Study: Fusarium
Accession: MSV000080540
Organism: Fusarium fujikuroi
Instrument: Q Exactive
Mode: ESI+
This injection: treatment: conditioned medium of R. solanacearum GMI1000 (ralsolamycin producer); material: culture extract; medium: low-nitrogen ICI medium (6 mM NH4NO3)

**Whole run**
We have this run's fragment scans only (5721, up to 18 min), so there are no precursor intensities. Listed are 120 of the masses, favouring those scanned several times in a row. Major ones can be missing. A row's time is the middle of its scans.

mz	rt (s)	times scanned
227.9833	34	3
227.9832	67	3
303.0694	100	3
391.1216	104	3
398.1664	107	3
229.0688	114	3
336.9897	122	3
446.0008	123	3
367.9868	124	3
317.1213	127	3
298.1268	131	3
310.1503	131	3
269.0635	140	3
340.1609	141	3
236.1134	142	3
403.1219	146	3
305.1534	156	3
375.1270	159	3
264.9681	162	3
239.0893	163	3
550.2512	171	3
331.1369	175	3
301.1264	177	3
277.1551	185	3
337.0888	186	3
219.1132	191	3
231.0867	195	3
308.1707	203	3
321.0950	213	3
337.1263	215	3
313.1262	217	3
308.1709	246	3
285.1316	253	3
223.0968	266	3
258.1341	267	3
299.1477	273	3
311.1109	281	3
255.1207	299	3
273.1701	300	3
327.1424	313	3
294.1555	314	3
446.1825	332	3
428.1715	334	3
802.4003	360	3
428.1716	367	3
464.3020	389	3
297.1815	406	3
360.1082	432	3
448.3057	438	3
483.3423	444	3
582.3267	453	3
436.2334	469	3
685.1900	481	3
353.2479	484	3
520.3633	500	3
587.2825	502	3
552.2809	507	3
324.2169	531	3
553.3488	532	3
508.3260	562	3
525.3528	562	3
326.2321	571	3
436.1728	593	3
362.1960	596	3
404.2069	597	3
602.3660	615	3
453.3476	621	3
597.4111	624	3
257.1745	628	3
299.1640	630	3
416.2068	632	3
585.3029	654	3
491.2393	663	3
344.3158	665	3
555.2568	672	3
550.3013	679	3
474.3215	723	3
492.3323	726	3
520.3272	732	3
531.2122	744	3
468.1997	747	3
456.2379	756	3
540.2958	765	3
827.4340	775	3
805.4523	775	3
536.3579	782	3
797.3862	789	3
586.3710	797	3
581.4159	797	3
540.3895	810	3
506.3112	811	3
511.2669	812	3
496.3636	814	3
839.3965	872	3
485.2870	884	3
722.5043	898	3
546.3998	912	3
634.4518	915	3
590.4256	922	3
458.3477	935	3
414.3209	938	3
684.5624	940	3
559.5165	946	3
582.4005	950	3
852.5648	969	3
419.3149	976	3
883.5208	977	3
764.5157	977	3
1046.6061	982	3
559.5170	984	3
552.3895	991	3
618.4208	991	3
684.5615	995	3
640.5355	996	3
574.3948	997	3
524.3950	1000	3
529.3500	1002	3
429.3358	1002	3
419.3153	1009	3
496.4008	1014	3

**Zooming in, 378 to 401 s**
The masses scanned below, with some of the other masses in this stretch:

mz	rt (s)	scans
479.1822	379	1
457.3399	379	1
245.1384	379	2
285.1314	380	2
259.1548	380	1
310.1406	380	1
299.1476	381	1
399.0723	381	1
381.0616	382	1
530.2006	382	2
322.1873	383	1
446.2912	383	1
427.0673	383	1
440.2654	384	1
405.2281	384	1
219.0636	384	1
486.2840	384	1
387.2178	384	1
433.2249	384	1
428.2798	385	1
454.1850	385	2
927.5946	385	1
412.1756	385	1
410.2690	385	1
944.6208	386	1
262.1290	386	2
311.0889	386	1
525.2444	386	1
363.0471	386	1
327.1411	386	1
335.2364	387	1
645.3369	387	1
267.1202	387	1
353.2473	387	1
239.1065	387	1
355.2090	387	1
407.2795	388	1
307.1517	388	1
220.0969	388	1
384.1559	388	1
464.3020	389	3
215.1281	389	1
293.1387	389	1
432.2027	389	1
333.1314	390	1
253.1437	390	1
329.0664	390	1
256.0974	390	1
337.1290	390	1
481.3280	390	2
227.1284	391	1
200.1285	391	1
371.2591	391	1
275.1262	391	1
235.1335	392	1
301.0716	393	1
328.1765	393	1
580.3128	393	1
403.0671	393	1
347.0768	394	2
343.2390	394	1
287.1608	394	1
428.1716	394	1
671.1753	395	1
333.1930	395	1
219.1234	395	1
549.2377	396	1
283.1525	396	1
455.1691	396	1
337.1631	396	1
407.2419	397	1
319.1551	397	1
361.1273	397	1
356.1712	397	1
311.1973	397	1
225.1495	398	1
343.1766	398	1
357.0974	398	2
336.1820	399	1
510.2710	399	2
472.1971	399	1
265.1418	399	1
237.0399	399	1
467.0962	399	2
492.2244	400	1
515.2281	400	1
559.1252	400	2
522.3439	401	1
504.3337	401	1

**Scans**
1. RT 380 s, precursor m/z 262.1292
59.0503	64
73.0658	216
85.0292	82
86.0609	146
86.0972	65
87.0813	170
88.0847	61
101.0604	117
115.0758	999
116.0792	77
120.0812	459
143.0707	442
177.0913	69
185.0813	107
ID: Low-mass fragments fit 143.0707 C7H11O3+, 115.0758 C6H11O2+, 101.0604 C5H9O2+, 87.0813 C5H11O+, 86.0972 C5H12N+, 86.0609 C4H8NO+, 85.0292 C4H5O2+, 73.0658 C4H9O+. Tentative formulas, best first: C11H20NO6+, score 0.45. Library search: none.

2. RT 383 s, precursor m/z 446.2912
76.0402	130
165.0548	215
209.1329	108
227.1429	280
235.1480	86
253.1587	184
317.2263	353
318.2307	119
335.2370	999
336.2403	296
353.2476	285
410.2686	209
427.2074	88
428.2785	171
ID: Tentatively 7-oxo-glycodeoxycholate, CC(CCC(=O)NCC(=O)O)C1CCC2C3C(=O)CC4CC(O)CCC4(C)C3CC(O)C12C or a related isomer (C26H41NO6, [M+H-H2O]+). Likely class: Steroids and steroid derivatives.
Peak assignments: 410.2686 = C26H36NO3+ (loss of 2 H2O); 353.2476 = C24H33O2+ (loss of C2H7NO3); 335.2370 = C24H31O+; 317.2263 = C24H29+; 253.1587 = C18H21O+; 235.1480 = C18H19+; 227.1429 = C16H19O+; 209.1329 = C16H17+; 165.0548 = C9H9O3+; 76.0402 = C2H6NO2+
Ranked candidates for C26H41NO6 [M+H-H2O]+: 7-oxo-glycodeoxycholate, CC(CCC(=O)NCC(=O)O)C1CCC2C3C(=O)CC4CC(O)CCC4(C)C3CC(O)C12C, p=0.41; none of these, p=0.59

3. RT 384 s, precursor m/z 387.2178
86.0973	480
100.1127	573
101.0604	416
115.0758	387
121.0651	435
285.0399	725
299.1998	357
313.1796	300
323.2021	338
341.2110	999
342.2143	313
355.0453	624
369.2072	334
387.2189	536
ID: Neutral losses: H2O to 369.2072, CH2O2 + H2O to 323.2021. Low-mass fragments fit 121.0651 C8H9O+, 115.0758 C6H11O2+, 101.0604 C5H9O2+, 100.1127 C6H14N+, 86.0973 C5H12N+. Commonly read as 86.0973 (leucine or isoleucine immonium), though other structures fit. Formula: undetermined. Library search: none.

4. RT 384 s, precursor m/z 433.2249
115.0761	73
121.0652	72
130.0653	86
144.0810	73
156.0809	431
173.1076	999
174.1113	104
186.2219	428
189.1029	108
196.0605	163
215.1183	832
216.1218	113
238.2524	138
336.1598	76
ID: Low-mass fragments fit 173.1076 C11H13N2+, 156.0809 C11H10N+, 144.0810 C10H10N+, 130.0653 C9H8N+, 121.0652 C8H9O+, 115.0761 C6H11O2+. Formula: undetermined. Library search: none.

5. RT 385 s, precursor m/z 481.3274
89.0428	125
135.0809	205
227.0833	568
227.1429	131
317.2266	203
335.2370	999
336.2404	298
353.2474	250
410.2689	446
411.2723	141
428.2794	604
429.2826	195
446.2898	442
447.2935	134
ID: Likely formula C26H41NO6 ([M+NH4]+, ion C26H45N2O6+). Likely class: Steroids and steroid derivatives.
Peak assignments: 446.2898 = C26H40NO5+ (loss of H2O + NH3); 428.2794 = C26H38NO4+ (loss of 2 H2O + NH3); 410.2689 = C26H36NO3+; 353.2474 = C24H33O2+; 335.2370 = C24H31O+; 317.2266 = C24H29+; 227.1429 = C16H19O+; 135.0809 = C9H11O+
Ranked candidates for C26H41NO6 [M+NH4]+: 7-oxo-glycodeoxycholate, CC(CCC(=O)NCC(=O)O)C1CCC2C3C(=O)CC4CC(O)CCC4(C)C3CC(O)C12C, p=0.60; none of these, p=0.40

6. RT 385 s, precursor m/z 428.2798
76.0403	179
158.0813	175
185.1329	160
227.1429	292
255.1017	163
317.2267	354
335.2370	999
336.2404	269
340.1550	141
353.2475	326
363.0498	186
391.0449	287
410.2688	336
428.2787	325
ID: Appears at about the same time as scan 2, and together they fit one molecule, C26H41NO6, as [M+H-H2O]+ there and [M+H-2H2O]+ here. So this ion is probably C26H38NO4+.
Peak assignments: 428.2787 = C26H38NO4+ (precursor); 410.2688 = C26H36NO3+ (loss of H2O); 353.2475 = C24H33O2+ (loss of C2H5NO2); 335.2370 = C24H31O+ (loss of C2H7NO3); 317.2267 = C24H29+; 255.1017 = C16H15O3+; 227.1429 = C16H19O+; 185.1329 = C14H17+; 158.0813 = C7H12NO3+; 76.0403 = C2H6NO2+

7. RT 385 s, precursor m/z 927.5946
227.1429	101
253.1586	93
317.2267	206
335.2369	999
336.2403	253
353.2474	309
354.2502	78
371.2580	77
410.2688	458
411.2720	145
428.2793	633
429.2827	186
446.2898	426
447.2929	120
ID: Comes out with scan 2, and the two masses fit one molecule, C26H41NO6, as [M+H-H2O]+ there and [2M+H]+ here. So this ion is probably C52H83N2O12+.
Peak assignments: 446.2898 = C26H40NO5+; 428.2793 = C26H38NO4+; 410.2688 = C26H36NO3+; 371.2580 = C24H35O3+; 353.2474 = C24H33O2+; 335.2369 = C24H31O+; 317.2267 = C24H29+; 253.1586 = C18H21O+; 227.1429 = C16H19O+

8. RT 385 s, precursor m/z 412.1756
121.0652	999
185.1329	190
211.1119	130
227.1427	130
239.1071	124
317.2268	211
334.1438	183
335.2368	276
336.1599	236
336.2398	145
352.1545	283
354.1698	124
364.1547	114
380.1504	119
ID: The ion is C23H26NO6+.
Peak assignments: 380.1504 = C22H22NO5+ (loss of CH4O); 364.1547 = C22H22NO4+ (loss of CH4O2); 354.1698 = C21H24NO4+ (loss of C2H2O2); 352.1545 = C21H22NO4+ (loss of C2H4O2); 336.1599 = C21H22NO3+ (loss of C2H4O3); 334.1438 = C21H20NO3+ (loss of C2H6O3); 239.1071 = C16H15O2+; 227.1427 = C16H19O+; 211.1119 = C15H15O+; 185.1329 = C14H17+; 121.0652 = C8H9O+

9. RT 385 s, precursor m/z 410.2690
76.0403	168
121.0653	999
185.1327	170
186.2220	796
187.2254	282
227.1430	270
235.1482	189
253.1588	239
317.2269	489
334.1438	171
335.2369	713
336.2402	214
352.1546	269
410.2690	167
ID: Ion formula probably C26H36NO3+. This ion alone may not settle the call.
Peak assignments: 410.2690 = C26H36NO3+ (precursor); 335.2369 = C24H31O+ (loss of C2H5NO2); 317.2269 = C24H29+ (loss of C2H7NO3); 253.1588 = C18H21O+; 235.1482 = C18H19+; 227.1430 = C16H19O+; 186.2220 = C12H28N+; 185.1327 = C14H17+; 121.0653 = C8H9O+; 76.0403 = C2H6NO2+

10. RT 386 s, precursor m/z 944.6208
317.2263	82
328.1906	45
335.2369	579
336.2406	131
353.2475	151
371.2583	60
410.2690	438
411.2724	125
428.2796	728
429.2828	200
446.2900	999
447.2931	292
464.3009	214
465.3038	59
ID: Comes out with scan 2, and the two masses fit one molecule, C26H41NO6, as [M+H-H2O]+ there and [2M+NH4]+ here. So this ion is probably C52H86N3O12+.
Peak assignments: 464.3009 = C26H42NO6+; 446.2900 = C26H40NO5+; 428.2796 = C26H38NO4+; 410.2690 = C26H36NO3+; 371.2583 = C24H35O3+; 353.2475 = C24H33O2+; 335.2369 = C24H31O+; 328.1906 = C20H26NO3+; 317.2263 = C24H29+

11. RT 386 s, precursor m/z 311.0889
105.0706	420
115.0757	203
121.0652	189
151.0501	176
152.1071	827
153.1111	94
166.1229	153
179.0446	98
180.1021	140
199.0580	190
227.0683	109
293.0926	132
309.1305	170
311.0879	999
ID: Low-mass fragments fit 121.0652 C8H9O+, 115.0757 C6H11O2+, 105.0706 C8H9+. Formula: undetermined. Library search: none.

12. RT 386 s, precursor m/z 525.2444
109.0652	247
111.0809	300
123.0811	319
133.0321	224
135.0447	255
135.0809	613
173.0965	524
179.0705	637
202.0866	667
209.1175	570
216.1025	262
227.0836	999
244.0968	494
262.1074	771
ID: Low-mass fragments fit 135.0809 C9H11O+, 123.0811 C8H11O+, 111.0809 C7H11O+, 109.0652 C7H9O+. Formula: undetermined. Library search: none.

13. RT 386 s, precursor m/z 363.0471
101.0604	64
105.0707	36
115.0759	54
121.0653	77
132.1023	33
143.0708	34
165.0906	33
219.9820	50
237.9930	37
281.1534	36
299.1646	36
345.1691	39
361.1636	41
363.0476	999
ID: Low-mass fragments fit 143.0708 C7H11O3+, 132.1023 C6H14NO2+, 121.0653 C8H9O+, 115.0759 C6H11O2+, 105.0707 C8H9+, 101.0604 C5H9O2+. Tentative formulas, best first: C16H15N2O4S2+, score 0.25. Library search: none.

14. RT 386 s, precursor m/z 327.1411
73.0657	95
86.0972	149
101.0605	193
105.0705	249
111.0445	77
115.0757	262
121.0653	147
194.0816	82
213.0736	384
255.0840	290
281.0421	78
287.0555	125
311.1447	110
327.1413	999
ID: Low-mass fragments fit 121.0653 C8H9O+, 115.0757 C6H11O2+, 111.0445 C6H7O2+, 105.0705 C8H9+, 101.0605 C5H9O2+, 86.0972 C5H12N+, 73.0657 C4H9O+. Commonly read as 86.0972 (leucine or isoleucine immonium), though other structures fit. Formula: undetermined. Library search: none.

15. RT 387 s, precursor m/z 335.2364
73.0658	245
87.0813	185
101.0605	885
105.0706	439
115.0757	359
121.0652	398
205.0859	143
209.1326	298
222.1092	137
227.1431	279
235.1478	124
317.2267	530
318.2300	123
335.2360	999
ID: Neutral losses: H2O to 317.2267. Low-mass fragments fit 121.0652 C8H9O+, 115.0757 C6H11O2+, 105.0706 C8H9+, 101.0605 C5H9O2+, 87.0813 C5H11O+, 73.0658 C4H9O+. Formula: undetermined. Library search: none.

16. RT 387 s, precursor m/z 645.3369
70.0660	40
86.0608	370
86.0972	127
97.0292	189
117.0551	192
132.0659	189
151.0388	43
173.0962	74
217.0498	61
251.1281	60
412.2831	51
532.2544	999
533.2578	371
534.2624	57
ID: Low-mass fragments fit 132.0659 C5H10NO3+, 117.0551 C5H9O3+, 97.0292 C5H5O2+, 86.0972 C5H12N+, 86.0608 C4H8NO+. Formula: undetermined. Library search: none.

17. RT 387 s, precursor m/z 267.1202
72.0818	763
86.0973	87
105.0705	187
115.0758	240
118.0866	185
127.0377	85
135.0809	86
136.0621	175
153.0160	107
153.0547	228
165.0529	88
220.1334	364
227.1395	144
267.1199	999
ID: Low-mass fragments fit 136.0621 C5H6N5+, 118.0866 C5H12NO2+, 115.0758 C6H11O2+, 105.0705 C8H9+. Commonly read as 136.0621 (protonated adenine), though other structures fit. Formula: undetermined. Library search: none.

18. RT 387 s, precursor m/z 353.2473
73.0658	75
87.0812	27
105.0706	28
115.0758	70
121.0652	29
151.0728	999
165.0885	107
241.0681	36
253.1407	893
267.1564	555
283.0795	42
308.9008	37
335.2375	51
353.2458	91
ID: Ion formula probably C24H33O2+. May be an in-source fragment. Some main peaks are unassigned, so the spectrum may be mixed.

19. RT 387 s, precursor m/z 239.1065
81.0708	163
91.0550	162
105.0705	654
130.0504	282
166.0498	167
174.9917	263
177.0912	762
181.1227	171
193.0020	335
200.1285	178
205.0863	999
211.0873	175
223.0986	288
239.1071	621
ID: Low-mass fragments fit 105.0705 C8H9+, 91.0550 C7H7+, 81.0708 C6H9+. Commonly read as 91.0550 (benzyl or tropylium), though other structures fit. Formula: undetermined. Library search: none.

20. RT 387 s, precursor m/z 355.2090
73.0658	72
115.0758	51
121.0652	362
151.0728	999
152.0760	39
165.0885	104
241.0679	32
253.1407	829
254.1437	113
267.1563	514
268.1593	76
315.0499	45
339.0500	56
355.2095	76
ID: Low-mass fragments fit 121.0652 C8H9O+, 115.0758 C6H11O2+, 73.0658 C4H9O+. Tentative formulas, best first: C17H32NaO6+, score 0.10. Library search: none.

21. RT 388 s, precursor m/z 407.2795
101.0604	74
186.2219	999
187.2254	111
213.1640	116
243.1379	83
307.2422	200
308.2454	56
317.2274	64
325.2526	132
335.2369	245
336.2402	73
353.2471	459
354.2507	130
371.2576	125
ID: The ion is C24H39O5+.
Peak assignments: 371.2576 = C24H35O3+ (loss of 2 H2O); 353.2471 = C24H33O2+ (loss of 3 H2O); 335.2369 = C24H31O+; 325.2526 = C23H33O+; 317.2274 = C24H29+; 307.2422 = C23H31+; 213.1640 = C16H21+; 101.0604 = C5H9O2+

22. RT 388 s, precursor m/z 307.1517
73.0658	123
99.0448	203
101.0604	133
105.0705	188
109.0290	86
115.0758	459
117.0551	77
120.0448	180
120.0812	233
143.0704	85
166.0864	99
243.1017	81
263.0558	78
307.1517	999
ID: Low-mass fragments fit 120.0812 C8H10N+, 117.0551 C5H9O3+, 115.0758 C6H11O2+, 109.0290 C6H5O2+, 105.0705 C8H9+, 101.0604 C5H9O2+, 99.0448 C5H7O2+, 73.0658 C4H9O+. Commonly read as 120.0812 (phenylalanine immonium), though other structures fit. Formula: undetermined. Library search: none.

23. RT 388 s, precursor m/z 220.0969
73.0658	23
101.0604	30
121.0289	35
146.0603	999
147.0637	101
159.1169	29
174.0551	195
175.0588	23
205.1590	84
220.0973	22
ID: Ion formula probably C12H14NO3+.
Peak assignments: 220.0973 = C12H14NO3+ (precursor); 174.0551 = C10H8NO2+ (loss of C2H6O); 146.0603 = C9H8NO+ (loss of C3H6O2)

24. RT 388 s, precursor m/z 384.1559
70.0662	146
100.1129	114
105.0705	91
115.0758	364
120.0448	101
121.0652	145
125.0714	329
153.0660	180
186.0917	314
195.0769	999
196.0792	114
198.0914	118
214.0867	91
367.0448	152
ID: Likely formula C20H21N3O5 ([M+H]+, ion C20H22N3O5+).
Peak assignments: 214.0867 = C13H12NO2+; 198.0914 = C13H12NO+; 195.0769 = C9H11N2O3+; 186.0917 = C12H12NO+; 153.0660 = C7H9N2O2+; 125.0714 = C6H9N2O+; 121.0652 = C8H9O+; 120.0448 = C7H6NO+; 115.0758 = C6H11O2+; 105.0705 = C8H9+; 100.1129 = C6H14N+; 70.0662 = C4H8N+

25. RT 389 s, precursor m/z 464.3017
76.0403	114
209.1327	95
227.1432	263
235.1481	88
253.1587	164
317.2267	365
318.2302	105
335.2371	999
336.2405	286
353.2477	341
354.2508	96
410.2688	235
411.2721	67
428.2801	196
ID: Comes out with scan 5, and the two masses fit one molecule, C26H41NO6, as [M+NH4]+ there and [M+H]+ here. That would make the ion C26H42NO6+.
Peak assignments: 428.2801 = C26H38NO4+ (loss of 2 H2O); 410.2688 = C26H36NO3+ (loss of 3 H2O); 353.2477 = C24H33O2+; 335.2371 = C24H31O+; 317.2267 = C24H29+; 253.1587 = C18H21O+; 235.1481 = C18H19+; 227.1432 = C16H19O+; 209.1327 = C16H17+; 76.0403 = C2H6NO2+

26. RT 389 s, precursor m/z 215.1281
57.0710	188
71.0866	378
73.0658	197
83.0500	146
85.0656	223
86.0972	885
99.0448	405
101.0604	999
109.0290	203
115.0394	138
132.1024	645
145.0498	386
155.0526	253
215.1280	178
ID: Low-mass fragments fit 115.0394 C5H7O3+, 101.0604 C5H9O2+, 99.0448 C5H7O2+, 86.0972 C5H12N+, 85.0656 C5H9O+, 83.0500 C5H7O+, 73.0658 C4H9O+. Commonly read as 86.0972 (leucine or isoleucine immonium), though other structures fit. Formula: undetermined. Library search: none.

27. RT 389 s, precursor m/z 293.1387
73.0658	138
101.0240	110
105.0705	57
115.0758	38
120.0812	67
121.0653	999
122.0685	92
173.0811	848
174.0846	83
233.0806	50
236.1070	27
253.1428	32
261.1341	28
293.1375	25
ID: Tentative formulas, best first: C16H21O5+, score 0.80. The first would be C16H20O5 as [M+H]+. Assuming C16H21O5+: fragments: 233.0806 C13H13O4+, 173.0811 C8H13O4+, 121.0653 C8H9O+, 105.0705 C8H9+, 101.0240 C4H5O3+, 73.0658 C4H9O+. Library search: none.

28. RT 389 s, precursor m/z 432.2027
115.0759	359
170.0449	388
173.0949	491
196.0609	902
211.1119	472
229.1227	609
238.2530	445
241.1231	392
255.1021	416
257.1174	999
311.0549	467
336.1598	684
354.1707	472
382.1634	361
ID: Reads as calcium adduct ion (CaC17H34N3O7+).

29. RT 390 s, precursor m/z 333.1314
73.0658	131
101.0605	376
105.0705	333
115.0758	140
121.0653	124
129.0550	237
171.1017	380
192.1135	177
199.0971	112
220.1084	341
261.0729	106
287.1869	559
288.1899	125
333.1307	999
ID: Neutral losses: C2H8NO4P to 192.1135. Low-mass fragments fit 129.0550 C6H9O3+, 121.0653 C8H9O+, 115.0758 C6H11O2+, 105.0705 C8H9+, 101.0605 C5H9O2+, 73.0658 C4H9O+. Formula: undetermined. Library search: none.

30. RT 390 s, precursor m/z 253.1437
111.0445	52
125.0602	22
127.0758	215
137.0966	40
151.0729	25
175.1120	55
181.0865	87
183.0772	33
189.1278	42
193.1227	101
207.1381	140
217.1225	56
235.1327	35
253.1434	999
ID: Ion formula probably C14H21O4+.
Peak assignments: 253.1434 = C14H21O4+ (precursor); 235.1327 = C14H19O3+ (loss of H2O); 217.1225 = C14H17O2+ (loss of 2 H2O); 207.1381 = C13H19O2+ (loss of CH2O2); 193.1227 = C12H17O2+ (loss of C2H4O2); 189.1278 = C13H17O+ (loss of CH2O2 + H2O); 181.0865 = C10H13O3+ (loss of C4H8O); 175.1120 = C12H15O+ (loss of C2H6O3); 137.0966 = C9H13O+; 127.0758 = C7H11O2+; 125.0602 = C7H9O2+; 111.0445 = C6H7O2+

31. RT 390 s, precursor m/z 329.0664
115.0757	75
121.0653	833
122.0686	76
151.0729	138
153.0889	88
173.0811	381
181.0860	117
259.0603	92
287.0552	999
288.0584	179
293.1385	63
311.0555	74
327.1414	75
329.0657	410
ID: Low-mass fragments fit 121.0653 C8H9O+, 115.0757 C6H11O2+. Tentative formulas, best first: C15H15ClN2NaO3+, score 0.09. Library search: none.

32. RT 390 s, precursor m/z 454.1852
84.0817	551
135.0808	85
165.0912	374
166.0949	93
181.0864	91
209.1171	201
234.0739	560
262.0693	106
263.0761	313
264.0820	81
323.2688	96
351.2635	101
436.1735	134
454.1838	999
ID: Low-mass fragments fit 135.0808 C9H11O+, 84.0817 C5H10N+. Commonly read as 84.0817 (lysine or pipecolate immonium), though other structures fit. Tentative formulas, best first: C20H33KNO8+, score 0.08. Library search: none.

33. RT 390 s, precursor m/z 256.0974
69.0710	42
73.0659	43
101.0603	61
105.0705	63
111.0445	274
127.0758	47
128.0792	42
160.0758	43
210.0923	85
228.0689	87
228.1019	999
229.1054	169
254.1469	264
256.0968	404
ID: Tentative formulas, best first: C15H14NO3+, score 0.89. The first would be C15H13NO3 as [M+H]+. Assuming C15H14NO3+: fragments: 228.1019 C14H14NO2+, 210.0923 C14H12NO+, 160.0758 C10H10NO+, 111.0445 C6H7O2+, 105.0705 C8H9+, 101.0603 C5H9O2+, 69.0710 C5H9+. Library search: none.

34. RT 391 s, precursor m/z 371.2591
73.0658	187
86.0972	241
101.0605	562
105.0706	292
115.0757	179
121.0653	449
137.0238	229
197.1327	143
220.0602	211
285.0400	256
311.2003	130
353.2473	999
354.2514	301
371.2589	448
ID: Low-mass fragments fit 121.0653 C8H9O+, 115.0757 C6H11O2+, 105.0706 C8H9+, 101.0605 C5H9O2+, 86.0972 C5H12N+, 73.0658 C4H9O+. Commonly read as 86.0972 (leucine or isoleucine immonium), though other structures fit. Formula: undetermined. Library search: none.

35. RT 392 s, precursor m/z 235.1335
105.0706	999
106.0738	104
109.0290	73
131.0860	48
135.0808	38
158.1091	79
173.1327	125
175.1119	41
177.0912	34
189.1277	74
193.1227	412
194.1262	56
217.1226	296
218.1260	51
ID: The ion is C14H19O3+.
Peak assignments: 217.1226 = C14H17O2+ (loss of H2O); 193.1227 = C12H17O2+ (loss of C2H2O); 189.1277 = C13H17O+ (loss of CH2O2); 175.1119 = C12H15O+ (loss of C2H4O2); 173.1327 = C13H17+ (loss of CH2O3); 131.0860 = C10H11+; 109.0290 = C6H5O2+; 105.0706 = C8H9+

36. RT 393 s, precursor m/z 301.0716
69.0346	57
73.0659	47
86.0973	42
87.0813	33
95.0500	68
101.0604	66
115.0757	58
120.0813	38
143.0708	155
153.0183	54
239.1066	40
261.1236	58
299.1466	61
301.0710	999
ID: Low-mass fragments fit 143.0708 C7H11O3+, 120.0813 C8H10N+, 115.0757 C6H11O2+, 101.0604 C5H9O2+, 95.0500 C6H7O+, 87.0813 C5H11O+, 86.0973 C5H12N+. Commonly read as 120.0813 (phenylalanine immonium), 86.0973 (leucine or isoleucine immonium), though other structures fit. Formula: undetermined. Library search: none.

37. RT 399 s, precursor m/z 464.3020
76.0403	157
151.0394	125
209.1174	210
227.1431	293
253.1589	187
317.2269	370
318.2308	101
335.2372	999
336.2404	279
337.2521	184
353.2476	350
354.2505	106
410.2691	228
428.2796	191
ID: This mass peaks at the same time as that of scan 5, and together they fit one molecule, C26H41NO6, as [M+NH4]+ there and [M+H]+ here. [M+H]+ of C26H41NO6; best candidate, uncertain: 7-oxo-glycodeoxycholate, CC(CCC(=O)NCC(=O)O)C1CCC2C3C(=O)CC4CC(O)CCC4(C)C3CC(O)C12C.
Peak assignments: 428.2796 = C26H38NO4+ (loss of 2 H2O); 410.2691 = C26H36NO3+ (loss of 3 H2O); 353.2476 = C24H33O2+; 337.2521 = C24H33O+; 335.2372 = C24H31O+; 317.2269 = C24H29+; 253.1589 = C18H21O+; 227.1431 = C16H19O+; 209.1174 = C12H17O3+; 151.0394 = C8H7O3+; 76.0403 = C2H6NO2+
Ranked candidates for C26H41NO6 [M+H]+: 7-oxo-glycodeoxycholate, CC(CCC(=O)NCC(=O)O)C1CCC2C3C(=O)CC4CC(O)CCC4(C)C3CC(O)C12C, p=0.53; none of these, p=0.47

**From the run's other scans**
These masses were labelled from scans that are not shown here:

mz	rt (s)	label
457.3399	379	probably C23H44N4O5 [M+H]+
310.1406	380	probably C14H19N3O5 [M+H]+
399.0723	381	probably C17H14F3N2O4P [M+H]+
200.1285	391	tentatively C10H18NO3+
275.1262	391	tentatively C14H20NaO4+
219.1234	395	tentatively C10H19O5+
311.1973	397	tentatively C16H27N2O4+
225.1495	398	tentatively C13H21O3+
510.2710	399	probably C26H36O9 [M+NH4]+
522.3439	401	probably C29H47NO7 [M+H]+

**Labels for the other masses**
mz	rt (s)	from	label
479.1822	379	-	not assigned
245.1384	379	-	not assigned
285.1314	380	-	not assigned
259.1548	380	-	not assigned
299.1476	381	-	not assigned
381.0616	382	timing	probably [M+H-H2O]+ of the molecule that gives 399.0723 (C17H14F3N2O4P)
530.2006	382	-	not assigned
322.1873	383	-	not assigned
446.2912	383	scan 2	tentatively 7-oxo-glycodeoxycholate or an isomer, C26H41NO6 [M+H-H2O]+
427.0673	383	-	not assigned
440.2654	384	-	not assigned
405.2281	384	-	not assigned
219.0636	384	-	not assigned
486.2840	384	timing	probably [M+Na]+ of the molecule that gives 464.3020 (tentatively 7-oxo-glycodeoxycholate)
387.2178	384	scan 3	not assigned
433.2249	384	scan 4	not assigned
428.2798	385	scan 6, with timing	probably [M+H-2H2O]+ of the molecule that gives 464.3020 (tentatively 7-oxo-glycodeoxycholate)
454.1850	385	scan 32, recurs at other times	not assigned (perhaps background, or a peak's tail)
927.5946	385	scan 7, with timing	probably [2M+H]+ of the molecule that gives 464.3020 (tentatively 7-oxo-glycodeoxycholate)
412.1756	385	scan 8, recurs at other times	C23H26NO6+ (perhaps background, or a peak's tail)
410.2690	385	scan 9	tentatively C26H36NO3+
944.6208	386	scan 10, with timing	probably [2M+NH4]+ of the molecule that gives 464.3020 (tentatively 7-oxo-glycodeoxycholate)
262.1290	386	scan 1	not assigned
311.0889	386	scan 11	not assigned
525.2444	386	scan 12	not assigned
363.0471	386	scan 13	not assigned
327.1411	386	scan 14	not assigned
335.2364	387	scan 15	not assigned
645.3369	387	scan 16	not assigned
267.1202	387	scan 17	not assigned
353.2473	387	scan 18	tentatively C24H33O2+ (the spectrum may be mixed)
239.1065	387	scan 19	not assigned
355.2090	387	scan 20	not assigned
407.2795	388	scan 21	C24H39O5+
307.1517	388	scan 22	not assigned
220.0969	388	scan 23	tentatively C12H14NO3+
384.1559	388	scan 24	probably C20H21N3O5 [M+H]+
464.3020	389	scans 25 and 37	tentatively 7-oxo-glycodeoxycholate, C26H41NO6 [M+H]+
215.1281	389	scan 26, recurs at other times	not assigned (perhaps background, or a peak's tail)
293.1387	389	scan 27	not assigned
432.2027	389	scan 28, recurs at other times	probably a calcium adduct ion (perhaps background, or a peak's tail)
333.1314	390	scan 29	not assigned
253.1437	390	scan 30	tentatively C14H21O4+
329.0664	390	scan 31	not assigned
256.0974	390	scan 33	not assigned
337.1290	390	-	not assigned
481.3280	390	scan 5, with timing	probably [M+NH4]+ of the molecule that gives 464.3020 (tentatively 7-oxo-glycodeoxycholate)
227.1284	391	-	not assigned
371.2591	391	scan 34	not assigned
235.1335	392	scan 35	C14H19O3+
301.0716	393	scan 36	not assigned
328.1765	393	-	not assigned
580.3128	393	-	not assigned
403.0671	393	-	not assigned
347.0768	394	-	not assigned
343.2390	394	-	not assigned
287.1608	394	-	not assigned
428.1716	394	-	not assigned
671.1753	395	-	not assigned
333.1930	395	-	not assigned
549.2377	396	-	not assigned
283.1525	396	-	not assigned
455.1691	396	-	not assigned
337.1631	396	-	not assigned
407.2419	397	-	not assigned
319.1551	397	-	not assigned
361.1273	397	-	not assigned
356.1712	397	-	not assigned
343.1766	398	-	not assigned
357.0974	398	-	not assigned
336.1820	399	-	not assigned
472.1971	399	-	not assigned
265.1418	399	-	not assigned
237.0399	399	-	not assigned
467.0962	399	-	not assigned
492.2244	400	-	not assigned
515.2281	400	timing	probably [M+Na]+ of the molecule that gives 510.2710 (C26H36O9)
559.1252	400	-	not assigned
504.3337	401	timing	probably [M+H-H2O]+ of the molecule that gives 522.3439 (C29H47NO7)

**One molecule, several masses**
- At 381 s, 2 masses probably come from one molecule, C17H14F3N2O4P: 399.0723 [M+H]+ and 381.0616 [M+H-H2O]+.
- At 389 s, 6 masses probably come from one molecule, tentatively 7-oxo-glycodeoxycholate (C26H41NO6): 464.3020 [M+H]+, 486.2840 [M+Na]+, 481.3280 [M+NH4]+, 428.2798 [M+H-2H2O]+, 927.5946 [2M+H]+ and 944.6208 [2M+NH4]+.
- At 399 s, 2 masses probably come from one molecule, C26H36O9: 510.2710 [M+NH4]+ and 515.2281 [M+Na]+.
- At 401 s, 2 masses probably come from one molecule, C29H47NO7: 522.3439 [M+H]+ and 504.3337 [M+H-H2O]+.